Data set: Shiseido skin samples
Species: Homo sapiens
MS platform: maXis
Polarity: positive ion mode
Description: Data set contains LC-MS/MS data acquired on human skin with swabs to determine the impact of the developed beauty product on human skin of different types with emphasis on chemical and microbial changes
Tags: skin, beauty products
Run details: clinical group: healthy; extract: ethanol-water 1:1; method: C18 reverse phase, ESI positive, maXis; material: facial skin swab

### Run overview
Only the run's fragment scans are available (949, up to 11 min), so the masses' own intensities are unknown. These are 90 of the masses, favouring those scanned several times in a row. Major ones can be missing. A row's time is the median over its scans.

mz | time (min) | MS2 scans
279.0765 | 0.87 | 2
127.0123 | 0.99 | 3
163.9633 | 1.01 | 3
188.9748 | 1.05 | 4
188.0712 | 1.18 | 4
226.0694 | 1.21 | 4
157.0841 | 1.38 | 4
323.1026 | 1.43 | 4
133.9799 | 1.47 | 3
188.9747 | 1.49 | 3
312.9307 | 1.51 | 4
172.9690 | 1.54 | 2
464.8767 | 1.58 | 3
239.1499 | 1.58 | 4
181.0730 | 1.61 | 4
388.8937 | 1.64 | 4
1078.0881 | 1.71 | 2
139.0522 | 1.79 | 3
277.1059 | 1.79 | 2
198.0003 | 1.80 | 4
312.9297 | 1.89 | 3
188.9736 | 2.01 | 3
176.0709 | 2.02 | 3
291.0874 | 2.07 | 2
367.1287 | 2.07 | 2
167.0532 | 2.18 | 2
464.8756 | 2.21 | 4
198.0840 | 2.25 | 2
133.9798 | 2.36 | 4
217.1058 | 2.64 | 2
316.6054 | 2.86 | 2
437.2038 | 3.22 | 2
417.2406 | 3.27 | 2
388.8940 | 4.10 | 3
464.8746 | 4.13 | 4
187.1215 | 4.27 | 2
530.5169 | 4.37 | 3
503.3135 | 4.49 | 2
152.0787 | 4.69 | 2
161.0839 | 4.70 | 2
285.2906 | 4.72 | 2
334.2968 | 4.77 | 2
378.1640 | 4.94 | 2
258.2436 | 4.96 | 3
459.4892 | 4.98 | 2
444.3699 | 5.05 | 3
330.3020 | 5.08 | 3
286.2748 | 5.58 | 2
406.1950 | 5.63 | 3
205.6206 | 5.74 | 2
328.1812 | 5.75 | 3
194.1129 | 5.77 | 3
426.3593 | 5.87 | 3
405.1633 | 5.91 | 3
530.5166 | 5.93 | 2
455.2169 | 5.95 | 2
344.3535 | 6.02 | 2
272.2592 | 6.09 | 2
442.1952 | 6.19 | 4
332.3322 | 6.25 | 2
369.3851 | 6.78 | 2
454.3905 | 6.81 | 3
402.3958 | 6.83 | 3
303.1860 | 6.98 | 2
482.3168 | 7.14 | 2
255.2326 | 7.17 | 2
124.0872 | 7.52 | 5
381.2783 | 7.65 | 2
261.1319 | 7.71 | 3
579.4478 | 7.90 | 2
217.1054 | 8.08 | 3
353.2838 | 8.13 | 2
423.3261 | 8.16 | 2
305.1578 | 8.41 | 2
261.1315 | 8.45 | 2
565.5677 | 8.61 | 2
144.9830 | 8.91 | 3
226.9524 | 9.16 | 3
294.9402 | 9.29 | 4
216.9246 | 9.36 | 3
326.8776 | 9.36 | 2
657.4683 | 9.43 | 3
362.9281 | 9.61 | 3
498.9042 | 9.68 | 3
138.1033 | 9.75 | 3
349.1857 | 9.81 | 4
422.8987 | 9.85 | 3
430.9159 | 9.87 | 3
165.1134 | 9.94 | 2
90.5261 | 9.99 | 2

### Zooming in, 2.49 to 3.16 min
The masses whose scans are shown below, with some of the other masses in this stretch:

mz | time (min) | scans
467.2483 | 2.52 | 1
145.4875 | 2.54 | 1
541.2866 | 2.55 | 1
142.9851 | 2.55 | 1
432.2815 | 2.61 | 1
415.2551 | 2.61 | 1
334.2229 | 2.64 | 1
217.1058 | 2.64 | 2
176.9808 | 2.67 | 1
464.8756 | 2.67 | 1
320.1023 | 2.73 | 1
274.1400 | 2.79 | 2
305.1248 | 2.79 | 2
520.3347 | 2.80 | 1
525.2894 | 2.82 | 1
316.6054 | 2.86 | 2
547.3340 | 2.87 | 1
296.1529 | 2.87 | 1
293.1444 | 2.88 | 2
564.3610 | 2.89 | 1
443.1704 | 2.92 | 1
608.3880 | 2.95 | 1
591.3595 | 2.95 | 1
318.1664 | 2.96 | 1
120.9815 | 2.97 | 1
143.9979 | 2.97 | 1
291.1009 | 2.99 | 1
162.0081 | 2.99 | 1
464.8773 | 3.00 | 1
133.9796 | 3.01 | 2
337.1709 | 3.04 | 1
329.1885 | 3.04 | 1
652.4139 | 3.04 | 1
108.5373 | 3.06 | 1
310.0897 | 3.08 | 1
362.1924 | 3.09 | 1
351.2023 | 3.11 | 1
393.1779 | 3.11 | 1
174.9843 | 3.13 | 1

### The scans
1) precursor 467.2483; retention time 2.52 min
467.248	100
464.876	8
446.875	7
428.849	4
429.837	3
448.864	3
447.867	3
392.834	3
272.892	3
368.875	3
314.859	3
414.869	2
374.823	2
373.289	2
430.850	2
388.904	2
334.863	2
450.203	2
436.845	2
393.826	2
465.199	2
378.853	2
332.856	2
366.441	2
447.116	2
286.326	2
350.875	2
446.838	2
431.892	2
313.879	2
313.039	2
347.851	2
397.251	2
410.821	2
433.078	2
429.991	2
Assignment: Tentative composition C19H40NaO11+. This ion alone may not settle the call.

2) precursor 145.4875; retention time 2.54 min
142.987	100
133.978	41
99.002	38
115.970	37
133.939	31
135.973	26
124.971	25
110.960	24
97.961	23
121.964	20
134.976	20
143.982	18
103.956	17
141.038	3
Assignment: Likely inorganic or metal-containing ion. This scan alone may not settle the call. Confidence 0.68.

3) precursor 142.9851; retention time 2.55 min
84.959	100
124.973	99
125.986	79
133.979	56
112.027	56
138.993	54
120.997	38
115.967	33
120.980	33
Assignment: Likely inorganic or metal-containing ion. Confidence 0.80.

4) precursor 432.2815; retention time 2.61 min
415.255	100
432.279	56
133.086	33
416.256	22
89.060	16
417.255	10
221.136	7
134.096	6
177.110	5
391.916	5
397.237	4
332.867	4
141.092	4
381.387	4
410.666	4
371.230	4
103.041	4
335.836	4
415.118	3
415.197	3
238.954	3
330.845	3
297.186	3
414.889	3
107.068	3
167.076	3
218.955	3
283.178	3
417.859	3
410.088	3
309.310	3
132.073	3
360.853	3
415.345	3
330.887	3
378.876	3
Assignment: Likely Nonaethylene glycol, OCCOCCOCCOCCOCCOCCOCCOCCOCCO (C18H38O10, [M+NH4]+). Confidence 0.82. Likely class: Organooxygen compounds.
Assigned peaks: m/z 432.279 C18H42NO10+ precursor; m/z 415.255 C18H39O10+ loss of NH3; m/z 141.092 C8H13O2+; m/z 133.086 C6H13O3+ (*CCOCCOCCO); m/z 89.060 C4H9O2+ (*CCOCCO)
Possible structures for C18H38O10 [M+NH4]+ (probability): Nonaethylene glycol, OCCOCCOCCOCCOCCOCCOCCOCCOCCO (82%); not listed (18%)

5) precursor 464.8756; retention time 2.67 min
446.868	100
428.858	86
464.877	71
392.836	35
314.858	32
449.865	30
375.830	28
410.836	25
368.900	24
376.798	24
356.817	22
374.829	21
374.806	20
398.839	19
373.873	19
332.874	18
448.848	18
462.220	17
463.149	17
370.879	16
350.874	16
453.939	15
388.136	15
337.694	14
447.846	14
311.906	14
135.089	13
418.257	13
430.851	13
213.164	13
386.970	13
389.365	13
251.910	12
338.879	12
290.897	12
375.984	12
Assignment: Neutral losses: NH3 to 447.846, H2O to 446.868, 2 H2O to 428.858.

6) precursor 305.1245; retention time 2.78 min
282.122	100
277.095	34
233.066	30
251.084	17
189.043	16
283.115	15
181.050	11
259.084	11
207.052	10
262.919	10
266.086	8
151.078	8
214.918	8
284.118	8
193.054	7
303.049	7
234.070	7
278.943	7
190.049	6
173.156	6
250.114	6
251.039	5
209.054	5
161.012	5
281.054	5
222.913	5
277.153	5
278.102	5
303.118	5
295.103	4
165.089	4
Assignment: Neutral losses: C2H4 to 277.095, C2H6O to 259.084.

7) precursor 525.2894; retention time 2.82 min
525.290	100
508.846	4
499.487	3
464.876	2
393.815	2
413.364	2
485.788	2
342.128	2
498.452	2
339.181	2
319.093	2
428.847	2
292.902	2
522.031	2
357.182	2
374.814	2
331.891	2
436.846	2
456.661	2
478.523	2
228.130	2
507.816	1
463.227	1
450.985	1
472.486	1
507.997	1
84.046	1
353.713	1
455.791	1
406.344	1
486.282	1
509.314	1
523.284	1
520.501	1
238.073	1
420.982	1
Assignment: Tentative composition C22H46NaO12+. This ion alone may not settle the call.

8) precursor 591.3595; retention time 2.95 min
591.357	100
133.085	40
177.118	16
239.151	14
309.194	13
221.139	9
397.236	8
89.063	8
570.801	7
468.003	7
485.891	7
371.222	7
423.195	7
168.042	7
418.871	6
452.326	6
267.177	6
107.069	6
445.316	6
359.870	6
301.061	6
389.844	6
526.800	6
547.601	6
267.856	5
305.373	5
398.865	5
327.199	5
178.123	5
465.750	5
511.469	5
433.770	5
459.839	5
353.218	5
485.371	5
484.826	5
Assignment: Likely HO-PEG13-OH, OCCOCCOCCOCCOCCOCCOCCOCCOCCOCCOCCOCCOCCO (C26H54O14, [M+H]+).

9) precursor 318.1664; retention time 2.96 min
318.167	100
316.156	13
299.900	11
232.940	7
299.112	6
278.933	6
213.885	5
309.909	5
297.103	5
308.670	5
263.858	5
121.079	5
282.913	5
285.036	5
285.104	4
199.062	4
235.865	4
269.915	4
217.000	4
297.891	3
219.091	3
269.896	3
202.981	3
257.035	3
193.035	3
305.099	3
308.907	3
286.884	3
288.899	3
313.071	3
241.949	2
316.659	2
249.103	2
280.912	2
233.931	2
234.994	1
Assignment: Tentative composition C16H25NNaO4+. This ion alone may not settle the call.

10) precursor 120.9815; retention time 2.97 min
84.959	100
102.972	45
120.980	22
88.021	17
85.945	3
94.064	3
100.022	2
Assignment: Neutral losses: H2O to 102.972, 2 H2O to 84.959.

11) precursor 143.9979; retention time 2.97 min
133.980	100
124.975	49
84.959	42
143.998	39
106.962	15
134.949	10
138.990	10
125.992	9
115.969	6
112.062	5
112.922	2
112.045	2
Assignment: Likely inorganic or metal-containing ion. Confidence 0.80.

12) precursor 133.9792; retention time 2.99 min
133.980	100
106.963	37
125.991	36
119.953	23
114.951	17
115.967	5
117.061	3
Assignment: Likely inorganic or metal-containing ion. This scan alone may not settle the call. Confidence 0.73.

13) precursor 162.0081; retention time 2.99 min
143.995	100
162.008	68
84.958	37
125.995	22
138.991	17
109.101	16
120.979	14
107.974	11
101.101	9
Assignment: Likely inorganic or metal-containing ion. This scan alone may not settle the call. Confidence 0.71.

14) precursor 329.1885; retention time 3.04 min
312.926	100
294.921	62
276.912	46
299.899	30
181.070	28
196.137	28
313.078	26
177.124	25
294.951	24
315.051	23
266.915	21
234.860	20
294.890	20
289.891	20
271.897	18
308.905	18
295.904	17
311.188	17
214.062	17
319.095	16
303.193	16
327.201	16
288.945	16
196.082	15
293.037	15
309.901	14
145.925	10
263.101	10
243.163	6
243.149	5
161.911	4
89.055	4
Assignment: Tentative composition C19H25N2O3+. This scan alone may not settle the call. Some main peaks are unassigned, so the spectrum may be mixed.

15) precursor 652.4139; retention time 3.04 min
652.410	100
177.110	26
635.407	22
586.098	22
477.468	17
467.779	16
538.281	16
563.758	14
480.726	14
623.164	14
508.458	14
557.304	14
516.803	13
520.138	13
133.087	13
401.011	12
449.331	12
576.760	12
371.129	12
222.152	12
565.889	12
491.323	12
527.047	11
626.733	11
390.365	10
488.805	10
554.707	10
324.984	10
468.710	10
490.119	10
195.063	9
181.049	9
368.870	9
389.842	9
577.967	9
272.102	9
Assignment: Tentative composition C28H62NO15+. This scan alone may not settle the call. Some main peaks are unassigned, so the spectrum may be mixed.

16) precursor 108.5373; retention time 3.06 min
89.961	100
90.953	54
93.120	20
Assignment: Likely inorganic or metal-containing ion. This scan alone may not settle the call. Confidence 0.77.

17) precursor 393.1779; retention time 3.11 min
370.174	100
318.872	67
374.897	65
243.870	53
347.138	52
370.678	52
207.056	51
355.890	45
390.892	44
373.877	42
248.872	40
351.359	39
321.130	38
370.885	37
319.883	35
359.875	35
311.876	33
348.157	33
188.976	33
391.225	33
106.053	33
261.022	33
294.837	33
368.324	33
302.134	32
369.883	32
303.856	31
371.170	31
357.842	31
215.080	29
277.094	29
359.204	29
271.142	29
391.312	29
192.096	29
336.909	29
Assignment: Neutral losses: CH3NO to 348.157, C2H6O to 347.138.

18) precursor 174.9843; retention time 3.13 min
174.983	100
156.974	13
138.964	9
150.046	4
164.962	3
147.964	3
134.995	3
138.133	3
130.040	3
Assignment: Likely inorganic or metal-containing ion. This scan alone may not settle the call. Confidence 0.77.

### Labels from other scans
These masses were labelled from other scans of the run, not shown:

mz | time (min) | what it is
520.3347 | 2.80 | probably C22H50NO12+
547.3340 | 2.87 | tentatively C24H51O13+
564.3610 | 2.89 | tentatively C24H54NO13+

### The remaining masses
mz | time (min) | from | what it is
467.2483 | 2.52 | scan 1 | tentatively C19H40NaO11+
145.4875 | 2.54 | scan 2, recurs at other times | probably an inorganic or metal-containing ion (perhaps background, or a peak's tail)
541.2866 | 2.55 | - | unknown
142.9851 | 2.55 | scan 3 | probably an inorganic or metal-containing ion
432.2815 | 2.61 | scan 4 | likely Nonaethylene glycol, C18H38O10 [M+NH4]+, usually a lab contaminant
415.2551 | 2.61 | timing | probably [M+H]+ of the molecule that gives 432.2815 (likely Nonaethylene glycol), usually a lab contaminant
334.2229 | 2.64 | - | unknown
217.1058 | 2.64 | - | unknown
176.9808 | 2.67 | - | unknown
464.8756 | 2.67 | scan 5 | unknown
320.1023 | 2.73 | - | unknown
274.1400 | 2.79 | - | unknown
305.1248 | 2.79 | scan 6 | unknown
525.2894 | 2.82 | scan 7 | tentatively C22H46NaO12+
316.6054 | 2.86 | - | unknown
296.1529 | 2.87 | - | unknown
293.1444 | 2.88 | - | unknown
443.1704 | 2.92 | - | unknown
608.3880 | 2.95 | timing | probably [M+NH4]+ of the molecule that gives 591.3595 (likely HO-PEG13-OH), usually a lab contaminant
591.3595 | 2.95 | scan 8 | likely HO-PEG13-OH, C26H54O14 [M+H]+, usually a lab contaminant
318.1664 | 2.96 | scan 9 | tentatively C16H25NNaO4+
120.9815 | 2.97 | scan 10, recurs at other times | unknown (perhaps background, or a peak's tail)
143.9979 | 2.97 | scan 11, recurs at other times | probably an inorganic or metal-containing ion (perhaps background, or a peak's tail)
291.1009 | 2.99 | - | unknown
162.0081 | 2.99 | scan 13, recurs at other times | probably an inorganic or metal-containing ion (perhaps background, or a peak's tail)
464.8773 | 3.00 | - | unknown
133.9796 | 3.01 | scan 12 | probably an inorganic or metal-containing ion
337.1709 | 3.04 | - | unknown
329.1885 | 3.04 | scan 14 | tentatively C19H25N2O3+ (the spectrum may be mixed)
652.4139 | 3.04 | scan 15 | tentatively C28H62NO15+ (the spectrum may be mixed)
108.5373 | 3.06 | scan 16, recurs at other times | probably an inorganic or metal-containing ion (perhaps background, or a peak's tail)
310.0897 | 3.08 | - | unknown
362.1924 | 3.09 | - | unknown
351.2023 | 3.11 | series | probably an ethoxylated polymer, in a series 44.026 Da apart in neutral mass
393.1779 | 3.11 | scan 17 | unknown
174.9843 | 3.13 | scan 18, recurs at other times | probably an inorganic or metal-containing ion (perhaps background, or a peak's tail)

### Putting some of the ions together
- At 2.61 min, 2 masses probably come from one molecule, likely Nonaethylene glycol (C18H38O10), usually a lab contaminant: 432.2815 [M+NH4]+ and 415.2551 [M+H]+.
- At 2.95 min, 2 masses probably come from one molecule, likely HO-PEG13-OH (C26H54O14), usually a lab contaminant: 591.3595 [M+H]+ and 608.3880 [M+NH4]+.